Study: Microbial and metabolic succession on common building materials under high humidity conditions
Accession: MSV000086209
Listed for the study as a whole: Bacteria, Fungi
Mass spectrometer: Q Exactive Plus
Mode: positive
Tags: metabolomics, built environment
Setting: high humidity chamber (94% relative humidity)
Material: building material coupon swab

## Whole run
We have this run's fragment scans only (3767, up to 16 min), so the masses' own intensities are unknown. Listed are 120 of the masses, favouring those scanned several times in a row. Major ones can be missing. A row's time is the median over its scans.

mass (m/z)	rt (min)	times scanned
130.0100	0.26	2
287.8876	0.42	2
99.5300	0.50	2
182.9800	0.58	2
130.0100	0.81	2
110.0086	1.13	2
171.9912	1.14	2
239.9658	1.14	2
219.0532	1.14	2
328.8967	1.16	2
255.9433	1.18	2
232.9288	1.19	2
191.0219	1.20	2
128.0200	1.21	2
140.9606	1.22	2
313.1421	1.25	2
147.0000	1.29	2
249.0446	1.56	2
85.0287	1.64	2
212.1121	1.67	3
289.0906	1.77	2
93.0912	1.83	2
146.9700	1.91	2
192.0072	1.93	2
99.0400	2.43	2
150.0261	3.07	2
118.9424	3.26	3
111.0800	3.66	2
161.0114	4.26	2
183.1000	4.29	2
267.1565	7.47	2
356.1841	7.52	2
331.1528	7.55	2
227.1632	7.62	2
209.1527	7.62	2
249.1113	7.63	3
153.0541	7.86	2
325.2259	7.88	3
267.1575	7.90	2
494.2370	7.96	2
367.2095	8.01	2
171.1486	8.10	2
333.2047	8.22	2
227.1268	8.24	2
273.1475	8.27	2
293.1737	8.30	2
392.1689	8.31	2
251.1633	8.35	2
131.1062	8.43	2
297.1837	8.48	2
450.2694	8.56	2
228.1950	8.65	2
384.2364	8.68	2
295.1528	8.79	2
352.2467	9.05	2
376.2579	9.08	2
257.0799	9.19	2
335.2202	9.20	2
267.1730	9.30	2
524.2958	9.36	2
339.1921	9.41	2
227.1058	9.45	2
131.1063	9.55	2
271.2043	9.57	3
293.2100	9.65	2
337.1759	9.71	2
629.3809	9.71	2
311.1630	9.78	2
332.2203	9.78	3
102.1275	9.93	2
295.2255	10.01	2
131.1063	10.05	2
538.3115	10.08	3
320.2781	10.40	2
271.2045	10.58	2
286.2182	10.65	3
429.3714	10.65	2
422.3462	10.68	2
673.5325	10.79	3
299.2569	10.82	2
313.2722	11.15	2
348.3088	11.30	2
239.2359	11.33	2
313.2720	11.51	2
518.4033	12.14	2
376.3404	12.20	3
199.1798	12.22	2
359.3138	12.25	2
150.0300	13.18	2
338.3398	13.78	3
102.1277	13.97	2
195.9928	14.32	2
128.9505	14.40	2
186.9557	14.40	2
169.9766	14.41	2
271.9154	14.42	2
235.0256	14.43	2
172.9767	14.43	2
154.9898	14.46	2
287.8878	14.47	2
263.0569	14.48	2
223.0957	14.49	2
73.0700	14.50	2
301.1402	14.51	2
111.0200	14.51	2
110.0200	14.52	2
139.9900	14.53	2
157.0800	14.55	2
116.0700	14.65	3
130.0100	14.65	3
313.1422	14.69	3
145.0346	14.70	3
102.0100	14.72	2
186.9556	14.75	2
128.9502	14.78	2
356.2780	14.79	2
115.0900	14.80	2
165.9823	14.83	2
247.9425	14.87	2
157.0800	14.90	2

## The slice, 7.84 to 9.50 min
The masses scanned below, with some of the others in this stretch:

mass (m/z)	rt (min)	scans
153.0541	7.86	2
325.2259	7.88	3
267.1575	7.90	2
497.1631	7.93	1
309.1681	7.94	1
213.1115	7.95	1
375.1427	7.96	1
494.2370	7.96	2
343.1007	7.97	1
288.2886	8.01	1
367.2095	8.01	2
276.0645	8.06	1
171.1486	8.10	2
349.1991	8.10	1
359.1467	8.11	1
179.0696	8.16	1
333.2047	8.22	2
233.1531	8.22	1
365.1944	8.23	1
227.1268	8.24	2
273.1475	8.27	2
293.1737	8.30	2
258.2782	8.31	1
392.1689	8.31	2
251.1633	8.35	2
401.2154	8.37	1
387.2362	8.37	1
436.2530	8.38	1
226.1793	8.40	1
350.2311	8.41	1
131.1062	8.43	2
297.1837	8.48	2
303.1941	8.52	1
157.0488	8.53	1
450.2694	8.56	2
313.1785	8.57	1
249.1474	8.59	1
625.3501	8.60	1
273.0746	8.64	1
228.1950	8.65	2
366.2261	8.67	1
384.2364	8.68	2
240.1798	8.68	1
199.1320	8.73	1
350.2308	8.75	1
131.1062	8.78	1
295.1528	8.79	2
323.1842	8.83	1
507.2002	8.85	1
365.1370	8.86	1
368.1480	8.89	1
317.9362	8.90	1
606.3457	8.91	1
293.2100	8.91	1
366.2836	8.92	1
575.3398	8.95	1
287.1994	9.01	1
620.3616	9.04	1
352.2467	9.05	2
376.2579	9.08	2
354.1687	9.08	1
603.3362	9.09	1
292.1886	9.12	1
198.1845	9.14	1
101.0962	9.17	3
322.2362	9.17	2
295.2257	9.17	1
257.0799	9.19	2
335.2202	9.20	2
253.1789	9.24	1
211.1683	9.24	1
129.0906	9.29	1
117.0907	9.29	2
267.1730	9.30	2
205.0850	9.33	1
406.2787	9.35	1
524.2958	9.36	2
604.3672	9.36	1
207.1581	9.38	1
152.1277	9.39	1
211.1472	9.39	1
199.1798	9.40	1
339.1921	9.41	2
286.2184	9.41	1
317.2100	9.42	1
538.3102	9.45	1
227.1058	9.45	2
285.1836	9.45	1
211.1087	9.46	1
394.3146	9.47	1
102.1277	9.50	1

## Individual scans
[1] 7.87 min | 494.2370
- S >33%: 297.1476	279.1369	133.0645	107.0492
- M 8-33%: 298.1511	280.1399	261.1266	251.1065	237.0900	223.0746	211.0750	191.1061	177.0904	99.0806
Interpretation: C25H36NO9+; most likely C25H32O9 as [M+NH4]+. No structure assigned. Estimated probability 0.99.
Annotated peaks:
297.1476 C19H21O3+
261.1266 C19H17O+
251.1065 C17H15O2+
237.0900 C16H13O2+
223.0746 C15H11O2+
211.0750 C14H11O2+
191.1061 C12H15O2+
177.0904 C11H13O2+
133.0645 C9H9O+
107.0492 C7H7O+
99.0806 C6H11O+

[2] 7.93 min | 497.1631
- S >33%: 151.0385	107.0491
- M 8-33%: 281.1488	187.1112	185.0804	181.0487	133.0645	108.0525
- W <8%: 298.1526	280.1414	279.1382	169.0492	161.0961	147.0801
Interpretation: C23H29O12+; most likely C23H28O12 as [M+H]+. No structure assigned. Estimated probability 0.99. Class: Tannins.
Candidates for C23H28O12 [M+H]+, with the chance of each:
COc1cc(C(=O)OCC2OC(Oc3cc(OC)c(OC)c(OC)c3)C(O)C(O)C2O)ccc1O (0.13)
none of these (0.87)
Annotated peaks:
187.1112 C13H15O+
185.0804 C9H13O4+
181.0487 C9H9O4+
169.0492 C8H9O4+
151.0385 C8H7O3+
147.0801 C10H11O+
133.0645 C9H9O+
107.0491 C7H7O+

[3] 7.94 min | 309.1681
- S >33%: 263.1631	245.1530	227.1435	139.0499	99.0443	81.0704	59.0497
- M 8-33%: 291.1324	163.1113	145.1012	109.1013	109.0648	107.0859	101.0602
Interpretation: C17H25O5+; most likely C17H24O5 as [M+H]+. No structure assigned. Estimated probability 0.84.
Candidates for C17H24O5 [M+H]+, with the chance of each:
CC1(C(=O)O)CCCC2(C)C1CC(O)C1=CC(=O)CCC12O (0.07)
C=CC1CCC2C(C=C)C(O)OC3OC4(C)CCC1C32OO4 (0.05)
C=CCC1C(=O)OC2OC3(C)CCC4C(C)CCC1C24OO3 (0.03)
none of these (0.85)
Annotated peaks:
263.1631 C16H23O3+
245.1530 C16H21O2+
227.1435 C16H19O+
163.1113 C11H15O+
145.1012 C11H13+
109.1013 C8H13+
109.0648 C7H9O+
107.0859 C8H11+
101.0602 C5H9O2+
99.0443 C5H7O2+
81.0704 C6H9+
59.0497 C3H7O+

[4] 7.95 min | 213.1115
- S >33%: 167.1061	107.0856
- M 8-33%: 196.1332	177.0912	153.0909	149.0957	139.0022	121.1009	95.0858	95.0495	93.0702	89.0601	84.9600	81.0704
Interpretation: C11H17O4+; most likely C11H16O4 as [M+H]+. No structure assigned. Estimated probability 0.98.
Annotated peaks:
177.0912 C11H13O2+
167.1061 C10H15O2+
153.0909 C9H13O2+
149.0957 C10H13O+
121.1009 C9H13+
107.0856 C8H11+
95.0858 C7H11+
95.0495 C6H7O+
93.0702 C7H9+
89.0601 C4H9O2+
81.0704 C6H9+

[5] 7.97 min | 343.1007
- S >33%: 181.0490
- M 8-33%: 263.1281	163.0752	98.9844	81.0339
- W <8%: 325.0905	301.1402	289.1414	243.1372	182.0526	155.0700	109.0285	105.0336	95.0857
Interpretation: Ion formula C15H19O9+; adduct and structure open. Estimated probability 0.95.
Annotated peaks:
325.0905 C15H17O8+
181.0490 C9H9O4+
163.0752 C10H11O2+
155.0700 C8H11O3+
109.0285 C6H5O2+
105.0336 C7H5O+
95.0857 C7H11+
81.0339 C5H5O+

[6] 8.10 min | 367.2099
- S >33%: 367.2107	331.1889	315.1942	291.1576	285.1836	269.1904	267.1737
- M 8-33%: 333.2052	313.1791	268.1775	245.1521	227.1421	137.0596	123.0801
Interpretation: Ion formula C20H31O6+; adduct and structure open. Estimated probability 0.99.
Annotated peaks:
367.2107 precursor
331.1889 C20H27O4+
313.1791 C20H25O3+
291.1576 C17H23O4+
285.1836 C19H25O2+
269.1904 C19H25O+
267.1737 C19H23O+
245.1521 C16H21O2+
137.0596 C8H9O2+
123.0801 C8H11O+

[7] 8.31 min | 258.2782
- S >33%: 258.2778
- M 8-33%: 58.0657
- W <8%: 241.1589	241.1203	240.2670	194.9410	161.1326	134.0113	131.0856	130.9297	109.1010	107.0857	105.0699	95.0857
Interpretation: Ion formula C16H36NO+; adduct and structure open. Estimated probability 0.96.
Annotated peaks:
258.2778 precursor
240.2670 C16H34N+
109.1010 C8H13+
95.0857 C7H11+
58.0657 C3H8N+

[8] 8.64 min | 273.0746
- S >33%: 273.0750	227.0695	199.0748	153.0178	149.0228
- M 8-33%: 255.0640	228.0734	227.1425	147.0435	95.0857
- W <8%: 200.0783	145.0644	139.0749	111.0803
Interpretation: Level 3: C15H12O5 | [M+H]+ | Pinobanksin or isomer | C1(O)C(=O)c2c(O)cc(O)cc2OC1c1ccccc1 Could also be O=C1C(O)c2c(O)cc(O)cc2OC1c1ccccc1. (Phenylpropanoids and polyketides / Flavonoids).
Annotated peaks:
273.0750 precursor
255.0640 C15H11O4+
227.0695 C14H11O3+
199.0748 C13H11O2+
153.0178 C7H5O4+
149.0228 C8H5O3+

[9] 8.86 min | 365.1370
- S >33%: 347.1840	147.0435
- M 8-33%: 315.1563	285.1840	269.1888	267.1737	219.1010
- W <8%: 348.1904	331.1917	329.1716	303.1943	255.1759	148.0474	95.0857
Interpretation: Ion formula C20H22NaO5+; adduct and structure open. Another ion of the same compound would help confirm this. Estimated probability 0.91.
Annotated peaks:
219.1010 C13H15O3+
147.0435 C9H7O2+
95.0857 C7H11+

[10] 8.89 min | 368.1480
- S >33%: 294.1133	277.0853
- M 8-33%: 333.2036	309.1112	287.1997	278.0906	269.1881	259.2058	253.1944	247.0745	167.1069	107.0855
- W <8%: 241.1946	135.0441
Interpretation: C21H22NO5+; most likely C21H21NO5 as [M+H]+. No structure assigned. Estimated probability 0.97. Class: Aporphines.
Annotated peaks:
309.1112 C19H17O4+
294.1133 C18H16NO3+
277.0853 C18H13O3+
247.0745 C17H11O2+
167.1069 C10H15O2+
135.0441 C8H7O2+
107.0855 C8H11+

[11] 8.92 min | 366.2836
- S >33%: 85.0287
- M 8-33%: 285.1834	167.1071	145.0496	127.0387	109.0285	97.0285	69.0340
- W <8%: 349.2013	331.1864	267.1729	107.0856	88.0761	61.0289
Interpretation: C18H40NO6+; most likely C18H36O6 as [M+NH4]+. No structure assigned. Estimated probability 0.99.
Candidates for C18H36O6 [M+NH4]+, with the chance of each:
Lauryl glucoside, CCCCCCCCCCCCOC1OC(CO)C(O)C(O)C1O (0.25)
none of these (0.75)
Annotated peaks:
167.1071 C10H15O2+
145.0496 C6H9O4+
127.0387 C6H7O3+
109.0285 C6H5O2+
97.0285 C5H5O2+
85.0287 C4H5O2+
69.0340 C4H5O+
61.0289 C2H5O2+

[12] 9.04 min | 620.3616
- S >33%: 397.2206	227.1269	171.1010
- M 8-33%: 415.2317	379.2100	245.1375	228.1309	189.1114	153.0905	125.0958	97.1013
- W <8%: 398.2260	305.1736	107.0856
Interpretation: Ion formula probably C30H54NO12+.
Annotated peaks:
415.2317 C21H35O8+
397.2206 C21H33O7+
245.1375 C12H21O5+
227.1269 C12H19O4+
189.1114 C9H17O4+
171.1010 C9H15O3+
153.0905 C9H13O2+
125.0958 C8H13O+
107.0856 C8H11+
97.1013 C7H13+

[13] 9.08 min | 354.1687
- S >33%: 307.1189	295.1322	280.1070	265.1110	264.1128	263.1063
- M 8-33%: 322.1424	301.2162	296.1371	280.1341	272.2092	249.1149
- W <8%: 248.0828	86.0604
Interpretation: Ion formula C21H24NO4+; adduct and structure open. Estimated probability 1.00. Class: Aporphines.
Annotated peaks:
322.1424 C20H20NO3+
307.1189 C19H17NO3+•
295.1322 C19H19O3+
280.1341 C18H18NO2+
264.1128 C18H16O2+•
263.1063 C18H15O2+
249.1149 C17H15NO+•
86.0604 C4H8NO+

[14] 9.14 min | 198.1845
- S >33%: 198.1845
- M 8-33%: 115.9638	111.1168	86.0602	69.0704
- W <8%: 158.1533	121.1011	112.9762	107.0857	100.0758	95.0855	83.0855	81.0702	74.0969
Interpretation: Ion formula C12H24NO+; adduct and structure open. Estimated probability 0.97.
Annotated peaks:
198.1845 precursor
158.1533 C9H20NO+
121.1011 C9H13+
111.1168 C8H15+
107.0857 C8H11+
100.0758 C5H10NO+
95.0855 C7H11+
86.0602 C4H8NO+
83.0855 C6H11+
81.0702 C6H9+
74.0969 C4H12N+
69.0704 C5H9+

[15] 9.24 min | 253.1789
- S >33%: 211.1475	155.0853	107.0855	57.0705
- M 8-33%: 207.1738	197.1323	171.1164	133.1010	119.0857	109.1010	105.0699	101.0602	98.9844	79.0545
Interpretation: C15H25O3+; most likely C15H24O3 as [M+H]+. No structure assigned. Estimated probability 0.84.
Annotated peaks:
207.1738 C14H23O+
171.1164 C13H15+
155.0853 C12H11+
133.1010 C10H13+
119.0857 C9H11+
109.1010 C8H13+
107.0855 C8H11+
105.0699 C8H9+
101.0602 C5H9O2+
79.0545 C6H7+
57.0705 C4H9+

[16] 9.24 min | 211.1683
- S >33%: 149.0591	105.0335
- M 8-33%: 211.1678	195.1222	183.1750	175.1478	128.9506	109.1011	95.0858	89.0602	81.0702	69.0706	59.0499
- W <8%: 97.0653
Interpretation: C13H23O2+; most likely C13H22O2 as [M+H]+. No structure assigned.

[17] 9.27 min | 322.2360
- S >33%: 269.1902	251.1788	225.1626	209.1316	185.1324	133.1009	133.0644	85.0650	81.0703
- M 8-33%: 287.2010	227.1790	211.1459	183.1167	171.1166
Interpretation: Ion formula probably C19H32NO3+. Estimated probability 0.73.
Annotated peaks:
287.2010 C19H27O2+
269.1902 C19H25O+
251.1788 C19H23+
227.1790 C17H23+
225.1626 C17H21+
209.1316 C16H17+
171.1166 C13H15+
133.1009 C10H13+
133.0644 C9H9O+
85.0650 C5H9O+
81.0703 C6H9+

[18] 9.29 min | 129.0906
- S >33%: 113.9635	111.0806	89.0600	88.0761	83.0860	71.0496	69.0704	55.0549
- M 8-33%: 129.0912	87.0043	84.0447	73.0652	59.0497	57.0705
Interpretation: C7H13O2+; most likely C7H12O2 as [M+H]+. No structure assigned. Estimated probability 0.88.
Annotated peaks:
129.0912 precursor
111.0806 C7H11O+
83.0860 C6H11+
73.0652 C4H9O+
71.0496 C4H7O+
69.0704 C5H9+
59.0497 C3H7O+
57.0705 C4H9+
55.0549 C4H7+

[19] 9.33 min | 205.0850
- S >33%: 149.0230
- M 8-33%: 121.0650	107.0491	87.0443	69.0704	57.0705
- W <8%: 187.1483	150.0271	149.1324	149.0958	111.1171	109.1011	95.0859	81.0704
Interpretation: Tentatively Monobutyl phthalate, CCCCOC(=O)c1ccccc1C(=O)O (C12H14O4, [M+H-H2O]+). Estimated probability 0.63.
Candidates for C12H14O4 [M+H-H2O]+, with the chance of each:
Monobutyl phthalate, CCCCOC(=O)c1ccccc1C(=O)O (0.63)
none of these (0.37)
Annotated peaks:
149.0230 C8H5O3+
121.0650 C8H9O+
107.0491 C7H7O+
87.0443 C4H7O2+
69.0704 C5H9+
57.0705 C4H9+

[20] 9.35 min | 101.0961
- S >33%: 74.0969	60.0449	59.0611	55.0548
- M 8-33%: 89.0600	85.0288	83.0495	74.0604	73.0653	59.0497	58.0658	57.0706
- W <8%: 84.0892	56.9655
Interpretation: C6H13O+; most likely C6H12O as [M+H]+. No structure assigned. Much of the strong signal is not assigned to this ion.

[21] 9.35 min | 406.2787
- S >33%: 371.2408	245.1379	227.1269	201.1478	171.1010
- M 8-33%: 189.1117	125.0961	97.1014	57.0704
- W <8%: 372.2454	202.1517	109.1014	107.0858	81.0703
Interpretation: Ion formula probably C20H40NO7+.
Annotated peaks:
371.2408 C20H35O6+
245.1379 C12H21O5+
201.1478 C11H21O3+
189.1117 C9H17O4+
171.1010 C9H15O3+
125.0961 C8H13O+
109.1014 C8H13+
107.0858 C8H11+
97.1014 C7H13+
81.0703 C6H9+
57.0704 C4H9+

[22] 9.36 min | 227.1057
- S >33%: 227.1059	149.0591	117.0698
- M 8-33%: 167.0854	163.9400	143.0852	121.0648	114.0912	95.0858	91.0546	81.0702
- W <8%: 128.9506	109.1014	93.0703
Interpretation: Tentatively Pinosylvin methyl ether, COc1cc(O)cc(C=Cc2ccccc2)c1 (C15H14O2, [M+H]+). Estimated probability 0.52.
Candidates for C15H14O2 [M+H]+, with the chance of each:
Pinosylvin methyl ether, COc1cc(O)cc(C=Cc2ccccc2)c1 (0.52)
none of these (0.48)
Annotated peaks:
227.1059 precursor
167.0854 C13H11+
149.0591 C9H9O2+
143.0852 C11H11+
121.0648 C8H9O+
117.0698 C9H9+
95.0858 C7H11+
93.0703 C7H9+
91.0546 C7H7+
81.0702 C6H9+

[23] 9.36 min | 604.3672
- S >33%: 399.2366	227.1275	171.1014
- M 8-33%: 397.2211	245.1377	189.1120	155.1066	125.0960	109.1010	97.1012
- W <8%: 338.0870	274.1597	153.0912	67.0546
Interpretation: Ion formula probably C30H54NO11+.
Annotated peaks:
399.2366 C21H35O7+
397.2211 C21H33O7+
274.1597 C20H20N+
245.1377 C12H21O5+
227.1275 C12H19O4+
189.1120 C9H17O4+
171.1014 C9H15O3+
155.1066 C9H15O2+
153.0912 C9H13O2+
125.0960 C8H13O+
109.1010 C8H13+
97.1012 C7H13+
67.0546 C5H7+

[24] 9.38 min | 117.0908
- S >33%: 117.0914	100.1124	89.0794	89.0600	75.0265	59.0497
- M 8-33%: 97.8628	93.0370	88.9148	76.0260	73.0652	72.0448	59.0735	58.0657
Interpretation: Ion formula probably C6H13O2+. Possibly formed in the source.

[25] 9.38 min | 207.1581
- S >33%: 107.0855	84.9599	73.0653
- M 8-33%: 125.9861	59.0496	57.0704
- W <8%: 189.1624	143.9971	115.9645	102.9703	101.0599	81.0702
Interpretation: C10H23O4+; most likely C10H22O4 as [M+H]+. No structure assigned. Estimated probability 0.89. Class: Organooxygen compounds. This scan alone may not settle the call.
Candidates for C10H22O4 [M+H]+, with the chance of each:
COCC(C)OCC(C)OCC(C)O (0.39)
2-[2-(2-methoxypropoxy)propoxy]propan-1-ol, COC(C)COC(C)COC(C)CO (0.09)
2-[1-(1-methoxypropan-2-yloxy)propan-2-yloxy]propan-1-ol, COCC(C)OCC(C)OC(C)CO (0.03)
1-[1-(2-methoxypropoxy)propan-2-yloxy]propan-2-ol, COC(C)COCC(C)OCC(C)O (0.03)
none of these (0.46)
Annotated peaks:
107.0855 C8H11+
101.0599 C5H9O2+
81.0702 C6H9+
73.0653 C4H9O+
59.0496 C3H7O+
57.0704 C4H9+

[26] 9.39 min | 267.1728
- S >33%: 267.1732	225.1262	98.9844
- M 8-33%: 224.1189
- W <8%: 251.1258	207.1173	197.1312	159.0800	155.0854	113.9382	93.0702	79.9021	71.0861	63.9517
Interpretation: C19H23O+; most likely C19H22O as [M+H]+. No structure assigned. Estimated probability 0.73.
Annotated peaks:
267.1732 precursor
225.1262 C16H17O+
207.1173 C16H15+
197.1312 C15H17+
159.0800 C11H11O+
155.0854 C12H11+
93.0702 C7H9+
71.0861 C5H11+

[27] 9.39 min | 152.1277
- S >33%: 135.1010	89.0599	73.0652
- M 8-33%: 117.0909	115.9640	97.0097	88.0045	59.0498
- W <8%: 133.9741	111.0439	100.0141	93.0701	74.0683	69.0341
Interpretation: Tentatively 2-(2-Ethoxyethoxy)ethanol, CCOCCOCCO (C6H14O3, [M+NH4]+). Estimated probability 0.64. Class: Organooxygen compounds.
Candidates for C6H14O3 [M+NH4]+, with the chance of each:
2-(2-Ethoxyethoxy)ethanol, CCOCCOCCO (0.64)
none of these (0.36)
Annotated peaks:
135.1010 C6H15O3+
117.0909 C6H13O2+
89.0599 C4H9O2+
73.0652 C4H9O+
59.0498 C3H7O+

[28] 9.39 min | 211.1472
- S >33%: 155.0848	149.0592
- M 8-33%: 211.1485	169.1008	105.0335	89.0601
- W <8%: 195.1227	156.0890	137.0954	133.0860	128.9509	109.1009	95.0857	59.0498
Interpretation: Ion formula probably C16H19+. Estimated probability 0.51.
Annotated peaks:
211.1485 precursor
169.1008 C13H13+
155.0848 C12H11+
109.1009 C8H13+
95.0857 C7H11+

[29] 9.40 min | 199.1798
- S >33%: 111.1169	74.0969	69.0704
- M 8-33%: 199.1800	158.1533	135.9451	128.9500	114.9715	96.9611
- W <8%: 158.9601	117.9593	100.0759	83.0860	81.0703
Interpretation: Ion formula probably C11H23N2O+. This spectrum alone may not be enough to confirm it. Estimated probability 0.83.
Candidates for C11H22N2O [M+H]+, with the chance of each:
3-cyclohexyl-1,1-diethylurea, CCN(CC)C(=O)NC1CCCCC1 (0.15)
none of these (0.85)
Annotated peaks:
199.1800 precursor
158.1533 C9H20NO+
111.1169 C8H15+
100.0759 C5H10NO+
83.0860 C6H11+
81.0703 C6H9+
74.0969 C4H12N+
69.0704 C5H9+

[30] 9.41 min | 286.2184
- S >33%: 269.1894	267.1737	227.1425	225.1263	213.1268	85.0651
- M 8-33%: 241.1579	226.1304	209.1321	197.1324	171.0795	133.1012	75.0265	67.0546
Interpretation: By mass alone: 133.1012 C10H13+, 85.0651 C5H9O+, 67.0546 C5H7+. No confident formula. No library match.

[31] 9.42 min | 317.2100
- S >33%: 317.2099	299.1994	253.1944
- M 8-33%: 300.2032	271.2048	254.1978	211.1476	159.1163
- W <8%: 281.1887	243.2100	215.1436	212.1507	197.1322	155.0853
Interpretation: C20H29O3+; most likely C20H28O3 as [M+H]+. No structure assigned. Estimated probability 0.84.
Candidates for C20H28O3 [M+H]+, with the chance of each:
CC(C)c1ccc2c(c1)C(O)CC1C(C)(C(=O)O)CCCC21C (0.29)
CC(C)c1ccc2c(c1)C(O)CC1(C)C(C(=O)O)CCCC21C (0.07)
CC(C)c1ccc2c(c1)CCC1C(CO)(C(=O)O)CCCC21C (0.04)
CC(C)C1=CCC2C(=CCC3C(C)(C(=O)O)CCCC23C)C1=O (0.03)
none of these (0.57)
Annotated peaks:
317.2099 precursor
299.1994 C20H27O2+
281.1887 C20H25O+
271.2048 C19H27O+
253.1944 C19H25+
243.2100 C18H27+
215.1436 C15H19O+
211.1476 C16H19+
197.1322 C15H17+
159.1163 C12H15+
155.0853 C12H11+

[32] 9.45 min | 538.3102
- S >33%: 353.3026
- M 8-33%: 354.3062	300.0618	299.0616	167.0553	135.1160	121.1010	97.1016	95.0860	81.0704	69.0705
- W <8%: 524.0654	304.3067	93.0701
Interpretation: Ion formula C25H49NO9P+; adduct and structure open. Estimated probability 0.97. Class: Glycerophospholipids.
Annotated peaks:
353.3026 C22H41O3+
167.0553 C5H11O6+
135.1160 C10H15+
121.1010 C9H13+
97.1016 C7H13+
95.0860 C7H11+
93.0701 C7H9+
81.0704 C6H9+
69.0705 C5H9+

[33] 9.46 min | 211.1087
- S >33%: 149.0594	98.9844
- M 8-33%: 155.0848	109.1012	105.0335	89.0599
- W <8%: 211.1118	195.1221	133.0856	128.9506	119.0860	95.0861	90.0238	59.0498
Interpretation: C8H20O4P+; most likely C8H19O4P as [M+H]+. No structure assigned.

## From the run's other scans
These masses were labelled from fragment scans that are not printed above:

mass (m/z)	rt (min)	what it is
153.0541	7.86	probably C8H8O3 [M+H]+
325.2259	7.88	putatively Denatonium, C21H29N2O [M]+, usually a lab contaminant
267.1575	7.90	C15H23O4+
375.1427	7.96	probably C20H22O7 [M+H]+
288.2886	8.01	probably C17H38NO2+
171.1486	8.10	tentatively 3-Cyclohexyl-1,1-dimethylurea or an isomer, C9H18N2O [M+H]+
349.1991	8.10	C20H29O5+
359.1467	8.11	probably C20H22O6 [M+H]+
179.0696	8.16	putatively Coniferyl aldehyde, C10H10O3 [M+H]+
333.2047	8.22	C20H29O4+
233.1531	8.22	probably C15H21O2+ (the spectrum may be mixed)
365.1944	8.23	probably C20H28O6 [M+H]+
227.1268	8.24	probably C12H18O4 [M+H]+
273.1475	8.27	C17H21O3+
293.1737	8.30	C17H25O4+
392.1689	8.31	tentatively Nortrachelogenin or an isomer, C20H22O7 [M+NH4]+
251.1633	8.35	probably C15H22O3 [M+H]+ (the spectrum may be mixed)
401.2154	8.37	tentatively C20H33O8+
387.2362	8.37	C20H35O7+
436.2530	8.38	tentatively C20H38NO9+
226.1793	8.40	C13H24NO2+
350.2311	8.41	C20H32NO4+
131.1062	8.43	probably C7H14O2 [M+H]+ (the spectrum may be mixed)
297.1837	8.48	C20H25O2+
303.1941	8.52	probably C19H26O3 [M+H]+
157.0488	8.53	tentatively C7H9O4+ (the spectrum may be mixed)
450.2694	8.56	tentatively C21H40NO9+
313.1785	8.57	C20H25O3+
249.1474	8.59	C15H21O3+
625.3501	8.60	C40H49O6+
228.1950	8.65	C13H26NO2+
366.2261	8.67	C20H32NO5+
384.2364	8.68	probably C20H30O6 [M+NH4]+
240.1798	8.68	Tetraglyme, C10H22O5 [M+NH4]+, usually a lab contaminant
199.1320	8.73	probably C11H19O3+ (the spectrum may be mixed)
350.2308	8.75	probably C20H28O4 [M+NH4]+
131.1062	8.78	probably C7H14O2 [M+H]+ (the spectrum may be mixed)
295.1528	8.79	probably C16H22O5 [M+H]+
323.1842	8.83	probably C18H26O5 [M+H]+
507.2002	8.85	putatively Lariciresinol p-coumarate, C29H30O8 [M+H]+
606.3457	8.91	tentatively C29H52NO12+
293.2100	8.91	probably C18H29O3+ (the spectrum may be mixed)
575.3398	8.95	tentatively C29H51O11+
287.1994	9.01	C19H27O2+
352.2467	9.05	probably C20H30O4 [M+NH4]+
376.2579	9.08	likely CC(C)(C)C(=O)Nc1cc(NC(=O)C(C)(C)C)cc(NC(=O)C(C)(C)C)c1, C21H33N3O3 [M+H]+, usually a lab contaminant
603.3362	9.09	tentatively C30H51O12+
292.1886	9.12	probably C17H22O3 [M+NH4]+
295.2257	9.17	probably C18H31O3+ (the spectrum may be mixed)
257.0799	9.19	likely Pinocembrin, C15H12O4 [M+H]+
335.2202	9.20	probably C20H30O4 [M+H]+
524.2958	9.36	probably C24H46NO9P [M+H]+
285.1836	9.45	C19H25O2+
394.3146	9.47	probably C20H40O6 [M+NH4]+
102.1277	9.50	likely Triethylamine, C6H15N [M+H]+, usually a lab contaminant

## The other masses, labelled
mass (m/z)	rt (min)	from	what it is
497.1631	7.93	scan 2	probably C23H28O12 [M+H]+
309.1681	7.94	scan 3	probably C17H24O5 [M+H]+
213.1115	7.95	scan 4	probably C11H16O4 [M+H]+
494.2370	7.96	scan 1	probably C25H32O9 [M+NH4]+
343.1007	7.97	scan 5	C15H19O9+
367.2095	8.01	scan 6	C20H31O6+
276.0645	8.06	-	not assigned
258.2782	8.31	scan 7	C16H36NO+
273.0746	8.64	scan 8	tentatively Pinobanksin or an isomer, C15H12O5 [M+H]+
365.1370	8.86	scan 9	probably C20H22NaO5+
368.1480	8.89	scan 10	probably C21H21NO5 [M+H]+
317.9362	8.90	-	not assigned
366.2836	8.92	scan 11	probably C18H36O6 [M+NH4]+
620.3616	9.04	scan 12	tentatively C30H54NO12+
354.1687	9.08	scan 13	C21H24NO4+
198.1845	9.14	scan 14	C12H24NO+
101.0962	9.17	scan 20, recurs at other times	probably C6H12O [M+H]+ (the spectrum may be mixed) (perhaps background, or a peak's tail)
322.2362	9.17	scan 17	tentatively C19H32NO3+
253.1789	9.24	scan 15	probably C15H24O3 [M+H]+
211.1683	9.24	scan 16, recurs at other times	probably C13H22O2 [M+H]+ (perhaps background, or a peak's tail)
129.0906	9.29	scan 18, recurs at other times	probably C7H12O2 [M+H]+ (perhaps background, or a peak's tail)
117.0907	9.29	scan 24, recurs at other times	tentatively C6H13O2+ (perhaps background, or a peak's tail)
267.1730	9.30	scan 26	probably C19H22O [M+H]+
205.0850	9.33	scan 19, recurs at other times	tentatively Monobutyl phthalate, C12H14O4 [M+H-H2O]+, usually a lab contaminant (perhaps background, or a peak's tail)
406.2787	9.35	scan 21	tentatively C20H40NO7+
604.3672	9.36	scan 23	tentatively C30H54NO11+
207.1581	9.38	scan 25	probably C10H22O4 [M+H]+
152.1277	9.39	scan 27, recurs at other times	tentatively 2-(2-Ethoxyethoxy)ethanol, C6H14O3 [M+NH4]+, usually a lab contaminant (perhaps background, or a peak's tail)
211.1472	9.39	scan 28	tentatively C16H19+
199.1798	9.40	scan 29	tentatively C11H23N2O+
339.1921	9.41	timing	probably [M+Na]+ of the molecule that gives 317.2100 (C20H28O3)
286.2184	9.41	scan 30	not assigned
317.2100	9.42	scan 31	probably C20H28O3 [M+H]+
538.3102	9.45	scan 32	C25H49NO9P+
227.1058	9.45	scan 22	tentatively Pinosylvin methyl ether, C15H14O2 [M+H]+
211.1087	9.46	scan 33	probably C8H19O4P [M+H]+

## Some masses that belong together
- At 9.42 min, 2 masses probably come from one molecule, C20H28O3: 317.2100 [M+H]+ and 339.1921 [M+Na]+.